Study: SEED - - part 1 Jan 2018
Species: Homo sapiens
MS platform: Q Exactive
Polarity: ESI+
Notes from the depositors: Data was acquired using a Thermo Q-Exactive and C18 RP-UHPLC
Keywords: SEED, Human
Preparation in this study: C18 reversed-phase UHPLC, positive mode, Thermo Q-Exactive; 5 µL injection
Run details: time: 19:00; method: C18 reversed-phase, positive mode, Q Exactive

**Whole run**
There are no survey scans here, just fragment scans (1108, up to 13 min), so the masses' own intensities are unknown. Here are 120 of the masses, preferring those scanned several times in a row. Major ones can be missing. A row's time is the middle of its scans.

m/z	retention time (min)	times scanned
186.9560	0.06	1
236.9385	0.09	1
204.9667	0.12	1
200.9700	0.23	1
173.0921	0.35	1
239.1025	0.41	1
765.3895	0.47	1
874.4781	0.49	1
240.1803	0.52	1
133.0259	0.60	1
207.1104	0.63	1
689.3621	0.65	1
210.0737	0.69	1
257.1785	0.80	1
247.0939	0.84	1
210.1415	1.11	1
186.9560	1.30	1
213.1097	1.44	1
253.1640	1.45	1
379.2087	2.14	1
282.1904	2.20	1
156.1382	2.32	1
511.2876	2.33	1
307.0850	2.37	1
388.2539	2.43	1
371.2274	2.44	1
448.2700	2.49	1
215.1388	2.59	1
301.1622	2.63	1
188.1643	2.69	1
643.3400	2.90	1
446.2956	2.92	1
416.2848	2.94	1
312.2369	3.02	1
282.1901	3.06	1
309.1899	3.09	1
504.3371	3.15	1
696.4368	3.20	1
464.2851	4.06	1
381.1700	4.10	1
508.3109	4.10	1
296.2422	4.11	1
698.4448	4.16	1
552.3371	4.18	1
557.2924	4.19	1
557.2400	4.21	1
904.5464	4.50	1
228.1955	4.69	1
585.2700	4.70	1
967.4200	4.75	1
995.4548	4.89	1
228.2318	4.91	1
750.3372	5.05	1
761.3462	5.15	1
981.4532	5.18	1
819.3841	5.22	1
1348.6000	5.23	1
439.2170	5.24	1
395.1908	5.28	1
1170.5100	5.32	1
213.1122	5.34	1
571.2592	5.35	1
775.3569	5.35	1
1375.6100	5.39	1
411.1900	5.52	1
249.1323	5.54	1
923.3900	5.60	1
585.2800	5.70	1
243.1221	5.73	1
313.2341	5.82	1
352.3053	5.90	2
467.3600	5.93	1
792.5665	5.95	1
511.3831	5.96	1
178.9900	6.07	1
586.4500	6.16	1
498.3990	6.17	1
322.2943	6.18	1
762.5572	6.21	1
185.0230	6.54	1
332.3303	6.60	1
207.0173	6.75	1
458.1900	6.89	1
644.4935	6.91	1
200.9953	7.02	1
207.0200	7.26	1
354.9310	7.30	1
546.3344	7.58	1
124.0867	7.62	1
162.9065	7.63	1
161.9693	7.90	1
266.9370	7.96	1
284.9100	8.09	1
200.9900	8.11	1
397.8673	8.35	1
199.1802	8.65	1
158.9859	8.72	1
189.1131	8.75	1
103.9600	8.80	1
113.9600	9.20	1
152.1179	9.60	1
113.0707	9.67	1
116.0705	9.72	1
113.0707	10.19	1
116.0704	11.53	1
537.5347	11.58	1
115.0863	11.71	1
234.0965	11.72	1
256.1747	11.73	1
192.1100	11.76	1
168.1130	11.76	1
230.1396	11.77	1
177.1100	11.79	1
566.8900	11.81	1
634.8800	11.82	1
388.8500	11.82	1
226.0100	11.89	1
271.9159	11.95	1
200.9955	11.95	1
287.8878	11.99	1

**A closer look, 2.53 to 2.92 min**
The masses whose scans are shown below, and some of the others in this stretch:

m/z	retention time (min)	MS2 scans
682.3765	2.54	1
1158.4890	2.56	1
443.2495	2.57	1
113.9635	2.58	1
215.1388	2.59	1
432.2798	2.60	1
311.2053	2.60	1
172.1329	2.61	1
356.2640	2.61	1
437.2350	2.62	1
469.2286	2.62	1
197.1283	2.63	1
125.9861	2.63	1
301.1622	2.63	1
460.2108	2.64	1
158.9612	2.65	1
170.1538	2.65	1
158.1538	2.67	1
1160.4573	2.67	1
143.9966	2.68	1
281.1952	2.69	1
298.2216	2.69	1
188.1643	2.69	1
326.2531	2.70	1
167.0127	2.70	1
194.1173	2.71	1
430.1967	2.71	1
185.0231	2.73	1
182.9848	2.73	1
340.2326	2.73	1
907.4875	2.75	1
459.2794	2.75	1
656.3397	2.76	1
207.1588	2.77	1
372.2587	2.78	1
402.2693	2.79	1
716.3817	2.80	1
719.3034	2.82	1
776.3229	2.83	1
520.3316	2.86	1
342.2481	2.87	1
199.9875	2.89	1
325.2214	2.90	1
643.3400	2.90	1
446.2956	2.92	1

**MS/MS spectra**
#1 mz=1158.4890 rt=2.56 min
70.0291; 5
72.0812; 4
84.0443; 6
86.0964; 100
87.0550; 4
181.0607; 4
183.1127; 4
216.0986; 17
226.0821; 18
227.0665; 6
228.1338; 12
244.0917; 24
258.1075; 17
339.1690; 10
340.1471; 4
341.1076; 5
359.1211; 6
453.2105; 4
By mass alone: 86.0964 C5H12N+, 84.0443 C4H6NO+, 70.0291 C3H4NO+. Often a marker: 86.0964 (leucine or isoleucine immonium); isomers are possible.

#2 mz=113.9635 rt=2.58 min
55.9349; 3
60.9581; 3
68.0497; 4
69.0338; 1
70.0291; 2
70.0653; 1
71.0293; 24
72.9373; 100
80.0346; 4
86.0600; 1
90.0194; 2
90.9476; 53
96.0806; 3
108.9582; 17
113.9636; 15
Likely iron adduct ion: FeC2H4NO+. Confidence 0.97.

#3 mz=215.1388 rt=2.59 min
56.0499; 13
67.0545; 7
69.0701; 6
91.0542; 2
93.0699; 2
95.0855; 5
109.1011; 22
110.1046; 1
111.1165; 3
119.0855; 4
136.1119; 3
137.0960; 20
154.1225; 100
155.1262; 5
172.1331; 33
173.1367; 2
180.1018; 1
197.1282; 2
[M+H]+ of C10H18N2O3, probably Dethiobiotin, CC1NC(=O)NC1CCCCCC(=O)O. Confidence 0.78.
Chance of each structure for C10H18N2O3 [M+H]+:
Dethiobiotin, CC1NC(=O)NC1CCCCCC(=O)O, p=0.78
not listed, p=0.22
Peak formulas, by exact mass:
172.1331 = C9H18NO2+ (HNCO lost)
154.1225 = C9H16NO+ (CH3NO2 lost)
137.0960 = C9H13O+ (CH6N2O2 lost)
119.0855 = C9H11+
109.1011 = C8H13+
95.0855 = C7H11+
69.0701 = C5H9+
67.0545 = C5H7+
56.0499 = C3H6N+

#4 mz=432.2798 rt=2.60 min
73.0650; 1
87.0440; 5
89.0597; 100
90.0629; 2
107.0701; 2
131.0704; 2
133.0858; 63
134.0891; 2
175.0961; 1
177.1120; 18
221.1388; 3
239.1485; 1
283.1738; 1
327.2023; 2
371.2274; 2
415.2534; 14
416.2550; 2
[M+NH4]+ of C18H38O10, probably Nonaethylene glycol, OCCOCCOCCOCCOCCOCCOCCOCCOCCO. Confidence 0.88. Likely class: Organooxygen compounds.
Chance of each structure for C18H38O10 [M+NH4]+:
Nonaethylene glycol, OCCOCCOCCOCCOCCOCCOCCOCCOCCO, p=0.88
not listed, p=0.12
Peak formulas, by exact mass:
415.2534 = C18H39O10+ (NH3 lost)
177.1120 = C8H17O4+ (piece *CCOCCOCCOCCO)
133.0858 = C6H13O3+ (piece *CCOCCOCCO)
89.0597 = C4H9O2+ (piece *CCOCCO)
87.0440 = C4H7O2+

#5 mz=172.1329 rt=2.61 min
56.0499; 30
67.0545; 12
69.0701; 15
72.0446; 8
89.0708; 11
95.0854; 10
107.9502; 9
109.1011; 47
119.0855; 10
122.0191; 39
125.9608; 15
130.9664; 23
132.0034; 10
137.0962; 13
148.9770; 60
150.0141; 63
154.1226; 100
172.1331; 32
Ion C9H18NO2+, likely [M+H]+ of C9H17NO2; structure open. Confidence 0.79.
Chance of each structure for C9H17NO2 [M+H]+:
gabapentin, NCC1(CC(=O)O)CCCCC1, p=0.34
not listed, p=0.66
Peak formulas, by exact mass:
172.1331 = C9H18NO2+ precursor
154.1226 = C9H16NO+ (H2O lost)
137.0962 = C9H13O+ (H2O + NH3 lost)
119.0855 = C9H11+ (2 H2O + NH3 lost)
109.1011 = C8H13+ (CH5NO2 lost)
95.0854 = C7H11+ (C2H7NO2 lost)
72.0446 = C3H6NO+
69.0701 = C5H9+
67.0545 = C5H7+
56.0499 = C3H6N+

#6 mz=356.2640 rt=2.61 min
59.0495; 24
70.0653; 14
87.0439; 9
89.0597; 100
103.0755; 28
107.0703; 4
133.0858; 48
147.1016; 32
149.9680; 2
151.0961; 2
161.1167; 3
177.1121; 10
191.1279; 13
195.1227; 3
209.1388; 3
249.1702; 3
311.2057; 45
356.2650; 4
Tentative composition C16H38NO7+. Confidence 0.70. Likely class: Organooxygen compounds.
Peak formulas, by exact mass:
356.2650 = C16H38NO7+ precursor
311.2057 = C14H31O7+ (C2H7N lost)
191.1279 = C9H19O4+
177.1121 = C8H17O4+
147.1016 = C7H15O3+
133.0858 = C6H13O3+
107.0703 = C4H11O3+
103.0755 = C5H11O2+
89.0597 = C4H9O2+
87.0439 = C4H7O2+
59.0495 = C3H7O+

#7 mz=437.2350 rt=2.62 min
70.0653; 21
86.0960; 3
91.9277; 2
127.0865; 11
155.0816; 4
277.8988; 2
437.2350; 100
Comes out with scan 4, and together they fit one molecule, C18H38O10, as [M+NH4]+ there and [M+Na]+ here. Without that clue: Tentative composition C19H34N4NaO6+. Another ion of the same compound would help confirm this. Confidence 0.59.
Peak formulas, by exact mass:
437.2350 = C19H34N4NaO6+ precursor
155.0816 = C7H11N2O2+
127.0865 = C6H11N2O+
86.0960 = C5H12N+
70.0653 = C4H8N+

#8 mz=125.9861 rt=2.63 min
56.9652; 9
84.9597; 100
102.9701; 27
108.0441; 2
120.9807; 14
Likely calcium adduct ion: CaC3H4NO2+. Confidence 0.65.

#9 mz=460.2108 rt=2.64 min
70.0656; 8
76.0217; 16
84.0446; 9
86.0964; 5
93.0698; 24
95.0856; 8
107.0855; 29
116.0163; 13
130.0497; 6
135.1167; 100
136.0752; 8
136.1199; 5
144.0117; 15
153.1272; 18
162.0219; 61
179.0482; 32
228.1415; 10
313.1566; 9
Ion C20H34N3O7S+, likely [M+H]+ of C20H33N3O7S; structure open. Confidence 0.74. Likely class: Carboxylic acids and derivatives.
Peak formulas, by exact mass:
313.1566 = C15H25N2O3S+
228.1415 = C12H22NOS+
162.0219 = C5H8NO3S+
153.1272 = C10H17O+
144.0117 = C5H6NO2S+
136.0752 = C8H10NO+
135.1167 = C10H15+
130.0497 = C5H8NO3+
116.0163 = C4H6NOS+
107.0855 = C8H11+
95.0856 = C7H11+
93.0698 = C7H9+
86.0964 = C5H12N+
84.0446 = C4H6NO+
76.0217 = C2H6NS+
70.0656 = C4H8N+

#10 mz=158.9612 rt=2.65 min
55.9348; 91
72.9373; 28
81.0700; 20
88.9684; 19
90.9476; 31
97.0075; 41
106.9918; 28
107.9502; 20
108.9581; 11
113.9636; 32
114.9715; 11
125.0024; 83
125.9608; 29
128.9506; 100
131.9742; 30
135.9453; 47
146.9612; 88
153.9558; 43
Likely inorganic or metal-containing ion. Confidence 0.80.

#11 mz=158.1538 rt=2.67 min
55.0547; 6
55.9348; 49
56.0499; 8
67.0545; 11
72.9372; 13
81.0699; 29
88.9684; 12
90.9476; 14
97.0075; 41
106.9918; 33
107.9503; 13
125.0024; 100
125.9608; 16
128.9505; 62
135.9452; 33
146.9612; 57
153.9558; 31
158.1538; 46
Composition C9H20NO+; not identified further. This scan alone may not settle the call. Some main peaks are unassigned, so the spectrum may be mixed.

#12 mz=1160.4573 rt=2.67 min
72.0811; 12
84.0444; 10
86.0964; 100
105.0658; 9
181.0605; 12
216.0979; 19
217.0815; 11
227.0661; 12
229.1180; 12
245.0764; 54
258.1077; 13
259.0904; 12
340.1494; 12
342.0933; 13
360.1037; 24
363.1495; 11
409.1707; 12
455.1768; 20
By mass alone: 105.0658 C3H9N2O2+, 86.0964 C5H12N+, 84.0444 C4H6NO+, 72.0811 C4H10N+. Often a marker: 86.0964 (leucine or isoleucine immonium); isomers are possible.

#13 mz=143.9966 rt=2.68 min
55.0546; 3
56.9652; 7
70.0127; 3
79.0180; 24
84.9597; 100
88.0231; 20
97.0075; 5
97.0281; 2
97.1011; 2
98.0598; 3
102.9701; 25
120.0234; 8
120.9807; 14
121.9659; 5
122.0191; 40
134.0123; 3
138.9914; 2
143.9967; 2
Likely inorganic or metal-containing ion. This scan alone may not settle the call. Confidence 0.78.

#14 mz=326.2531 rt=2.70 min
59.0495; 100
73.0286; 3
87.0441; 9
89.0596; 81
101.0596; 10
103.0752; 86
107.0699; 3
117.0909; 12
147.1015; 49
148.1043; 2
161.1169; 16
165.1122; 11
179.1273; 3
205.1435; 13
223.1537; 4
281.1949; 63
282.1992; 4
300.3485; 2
Tentative composition C15H36NO6+. Confidence 0.62.
Peak formulas, by exact mass:
281.1949 = C13H29O6+ (C2H7N lost)
223.1537 = C10H23O5+
165.1122 = C7H17O4+
161.1169 = C8H17O3+
147.1015 = C7H15O3+
117.0909 = C6H13O2+
103.0752 = C5H11O2+
101.0596 = C5H9O2+
89.0596 = C4H9O2+
87.0441 = C4H7O2+
59.0495 = C3H7O+

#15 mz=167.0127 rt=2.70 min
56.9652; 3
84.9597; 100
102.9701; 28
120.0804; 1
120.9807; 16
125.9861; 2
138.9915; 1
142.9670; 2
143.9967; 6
Likely inorganic or metal-containing ion. Confidence 0.80.

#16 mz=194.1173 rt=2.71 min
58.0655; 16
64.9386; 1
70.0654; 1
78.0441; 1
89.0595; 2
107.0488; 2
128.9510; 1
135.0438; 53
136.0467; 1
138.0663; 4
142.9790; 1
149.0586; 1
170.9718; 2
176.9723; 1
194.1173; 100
Tentatively (4-carboxyphenyl)methyl-trimethylazanium, C[N+](C)(C)Cc1ccc(C(=O)O)cc1 (C11H16NO2, [M]+). Confidence 0.57.
Chance of each structure for C11H16NO2 [M]+:
(4-carboxyphenyl)methyl-trimethylazanium, C[N+](C)(C)Cc1ccc(C(=O)O)cc1, p=0.57
(3-carboxyphenyl)methyl-trimethylazanium, C[N+](C)(C)Cc1cccc(C(=O)O)c1, p=0.06
not listed, p=0.37
Peak formulas, by exact mass:
194.1173 = C11H16NO2+ precursor
135.0438 = C8H7O2+ (C3H9N lost)
58.0655 = C3H8N+

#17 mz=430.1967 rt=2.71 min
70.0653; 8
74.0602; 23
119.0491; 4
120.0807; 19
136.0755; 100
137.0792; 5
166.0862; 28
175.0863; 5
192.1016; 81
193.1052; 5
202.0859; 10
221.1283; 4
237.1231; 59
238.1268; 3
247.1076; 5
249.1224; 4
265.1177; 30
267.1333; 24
Likely Tyr-Thr-Phe, CC(O)C(NC(=O)C(N)Cc1ccc(O)cc1)C(=O)NC(Cc1ccccc1)C(=O)O or a close isomer (C22H27N3O6, [M+H]+). Confidence 0.76. Likely class: Carboxylic acids and derivatives.
Peak formulas, by exact mass:
267.1333 = C13H19N2O4+
265.1177 = C13H17N2O4+
249.1224 = C13H17N2O3+
247.1076 = C13H15N2O3+
237.1231 = C12H17N2O3+
202.0859 = C12H12NO2+
192.1016 = C11H14NO2+
175.0863 = C10H11N2O+
166.0862 = C9H12NO2+
136.0755 = C8H10NO+
120.0807 = C8H10N+
74.0602 = C3H8NO+
70.0653 = C4H8N+

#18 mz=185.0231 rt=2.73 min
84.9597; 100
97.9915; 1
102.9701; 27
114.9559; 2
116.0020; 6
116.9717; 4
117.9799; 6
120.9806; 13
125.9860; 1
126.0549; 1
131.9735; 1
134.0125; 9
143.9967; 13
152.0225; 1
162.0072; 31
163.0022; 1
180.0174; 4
Likely calcium adduct ion: CaC5H9N2O3+. Confidence 0.93.

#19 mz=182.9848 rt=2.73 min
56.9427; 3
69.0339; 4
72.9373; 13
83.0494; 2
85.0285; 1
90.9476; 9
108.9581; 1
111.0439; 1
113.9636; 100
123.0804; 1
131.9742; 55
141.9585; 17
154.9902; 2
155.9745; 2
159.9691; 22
Likely inorganic or metal-containing ion. Confidence 0.80.

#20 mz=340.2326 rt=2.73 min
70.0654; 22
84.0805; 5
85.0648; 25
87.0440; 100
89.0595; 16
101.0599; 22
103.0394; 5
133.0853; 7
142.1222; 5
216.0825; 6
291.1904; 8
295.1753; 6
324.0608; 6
Tentative composition C15H34NO7+. Confidence 0.66.
Peak formulas, by exact mass:
295.1753 = C13H27O7+ (C2H7N lost)
133.0853 = C6H13O3+
103.0394 = C4H7O3+
101.0599 = C5H9O2+
89.0595 = C4H9O2+
87.0440 = C4H7O2+
85.0648 = C5H9O+

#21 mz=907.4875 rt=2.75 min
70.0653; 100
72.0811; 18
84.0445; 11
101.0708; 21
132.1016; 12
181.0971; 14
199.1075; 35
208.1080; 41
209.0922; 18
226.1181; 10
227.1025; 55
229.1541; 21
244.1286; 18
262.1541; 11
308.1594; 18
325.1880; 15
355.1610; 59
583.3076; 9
Ion C41H67N10O13+, likely [M+H]+ of C41H66N10O13; structure open. Confidence 0.82.
Peak formulas, by exact mass:
308.1594 = C15H22N3O4+
262.1541 = C14H20N3O2+
244.1286 = C10H18N3O4+
229.1541 = C11H21N2O3+
227.1025 = C10H15N2O4+
226.1181 = C10H16N3O3+
209.0922 = C10H13N2O3+
208.1080 = C10H14N3O2+
199.1075 = C9H15N2O3+
181.0971 = C9H13N2O2+
132.1016 = C6H14NO2+
101.0708 = C4H9N2O+
84.0445 = C4H6NO+
72.0811 = C4H10N+
70.0653 = C4H8N+

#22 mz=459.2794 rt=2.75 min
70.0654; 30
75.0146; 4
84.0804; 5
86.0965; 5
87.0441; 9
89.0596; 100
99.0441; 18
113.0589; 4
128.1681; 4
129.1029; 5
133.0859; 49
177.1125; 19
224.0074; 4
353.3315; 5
By mass alone: 133.0859 C6H13O3+, 99.0441 C5H7O2+, 89.0596 C4H9O2+, 87.0441 C4H7O2+, 86.0965 C5H12N+, 70.0654 C4H8N+. Often a marker: 133.0859 (polyethylene glycol unit), 89.0596 (polyethylene glycol unit), 70.0654 (proline immonium); isomers are possible.

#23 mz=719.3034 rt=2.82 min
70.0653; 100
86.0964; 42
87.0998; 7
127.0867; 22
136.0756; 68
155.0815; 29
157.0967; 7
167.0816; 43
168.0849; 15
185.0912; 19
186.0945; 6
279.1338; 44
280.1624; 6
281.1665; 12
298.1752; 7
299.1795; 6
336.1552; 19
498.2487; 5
Ion C36H43N6O10+, likely [M+H]+ of C36H42N6O10; structure open. Confidence 0.90. Likely class: Polypeptides. This scan alone may not settle the call.
Chance of each structure for C36H42N6O10 [M+H]+:
NC(Cc1ccc(O)cc1)C(=O)NCC(=O)NC(Cc1ccc(O)cc1)C(=O)NCC(=O)N1CCCC1C(=O)NC(Cc1ccc(O)cc1)C(=O)O (in silico), p=0.17
not listed, p=0.83
Peak formulas, by exact mass:
336.1552 = C16H22N3O5+
299.1795 = C23H23+
298.1752 = C14H24N3O4+
185.0912 = C8H13N2O3+
167.0816 = C8H11N2O2+
157.0967 = C7H13N2O2+
155.0815 = C7H11N2O2+
136.0756 = C8H10NO+
127.0867 = C6H11N2O+
86.0964 = C5H12N+
70.0653 = C4H8N+

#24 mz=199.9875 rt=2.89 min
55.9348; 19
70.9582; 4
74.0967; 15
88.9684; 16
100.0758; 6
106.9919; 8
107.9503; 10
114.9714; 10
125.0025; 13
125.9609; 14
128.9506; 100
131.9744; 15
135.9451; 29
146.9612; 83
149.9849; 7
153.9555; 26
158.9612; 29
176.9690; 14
Likely inorganic or metal-containing ion. Confidence 0.80.

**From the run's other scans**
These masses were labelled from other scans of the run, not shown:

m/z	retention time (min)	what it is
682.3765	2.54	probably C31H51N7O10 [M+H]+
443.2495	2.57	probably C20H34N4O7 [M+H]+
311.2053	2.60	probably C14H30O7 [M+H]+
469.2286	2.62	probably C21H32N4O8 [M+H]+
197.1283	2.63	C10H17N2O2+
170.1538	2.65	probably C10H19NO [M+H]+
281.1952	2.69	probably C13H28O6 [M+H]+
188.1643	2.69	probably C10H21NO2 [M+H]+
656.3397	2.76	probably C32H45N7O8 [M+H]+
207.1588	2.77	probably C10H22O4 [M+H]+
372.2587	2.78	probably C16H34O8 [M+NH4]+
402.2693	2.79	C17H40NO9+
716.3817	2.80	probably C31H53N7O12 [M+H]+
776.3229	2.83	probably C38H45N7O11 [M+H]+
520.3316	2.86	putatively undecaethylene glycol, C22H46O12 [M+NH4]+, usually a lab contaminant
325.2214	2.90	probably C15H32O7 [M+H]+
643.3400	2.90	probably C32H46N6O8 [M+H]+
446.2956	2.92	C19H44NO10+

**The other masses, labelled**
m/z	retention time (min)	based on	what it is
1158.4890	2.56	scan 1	not assigned
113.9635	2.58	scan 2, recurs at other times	probably an iron adduct ion (perhaps background, or a peak's tail)
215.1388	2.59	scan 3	likely Dethiobiotin, C10H18N2O3 [M+H]+
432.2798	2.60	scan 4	likely Nonaethylene glycol, C18H38O10 [M+NH4]+, usually a lab contaminant
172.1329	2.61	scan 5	probably C9H17NO2 [M+H]+
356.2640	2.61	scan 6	tentatively C16H38NO7+
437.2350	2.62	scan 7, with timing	tentatively C19H34N4NaO6+, though it may just be [M+Na]+ of the molecule that gives 432.2798 (likely Nonaethylene glycol), usually a lab contaminant
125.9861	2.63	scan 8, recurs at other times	probably a calcium adduct ion (perhaps background, or a peak's tail)
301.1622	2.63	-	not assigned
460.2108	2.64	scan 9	probably C20H33N3O7S [M+H]+
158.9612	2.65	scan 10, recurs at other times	probably an inorganic or metal-containing ion (perhaps background, or a peak's tail)
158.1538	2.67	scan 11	probably C9H20NO+ (the spectrum may be mixed)
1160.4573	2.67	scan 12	not assigned
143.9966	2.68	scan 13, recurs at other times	probably an inorganic or metal-containing ion (perhaps background, or a peak's tail)
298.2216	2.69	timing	probably [M+NH4]+ of the molecule that gives 281.1952 (C13H28O6)
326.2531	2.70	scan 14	tentatively C15H36NO6+
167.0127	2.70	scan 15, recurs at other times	probably an inorganic or metal-containing ion (perhaps background, or a peak's tail)
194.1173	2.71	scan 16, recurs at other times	tentatively (4-carboxyphenyl)methyl-trimethylazanium, C11H16NO2 [M]+, usually a lab contaminant (perhaps background, or a peak's tail)
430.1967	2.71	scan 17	likely Tyr-Thr-Phe or an isomer, C22H27N3O6 [M+H]+
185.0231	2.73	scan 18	probably a calcium adduct ion
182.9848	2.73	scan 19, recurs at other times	probably an inorganic or metal-containing ion (perhaps background, or a peak's tail)
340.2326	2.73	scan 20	tentatively C15H34NO7+
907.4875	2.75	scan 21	probably C41H66N10O13 [M+H]+
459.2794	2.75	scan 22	not assigned
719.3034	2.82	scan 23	probably C36H42N6O10 [M+H]+
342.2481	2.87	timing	probably [M+NH4]+ of the molecule that gives 325.2214 (C15H32O7)
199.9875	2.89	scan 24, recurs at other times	probably an inorganic or metal-containing ion (perhaps background, or a peak's tail)

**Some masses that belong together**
- At 2.69 min, 2 masses probably come from one molecule, C13H28O6: 281.1952 [M+H]+ and 298.2216 [M+NH4]+.
- At 2.90 min, 2 masses probably come from one molecule, C15H32O7: 325.2214 [M+H]+ and 342.2481 [M+NH4]+.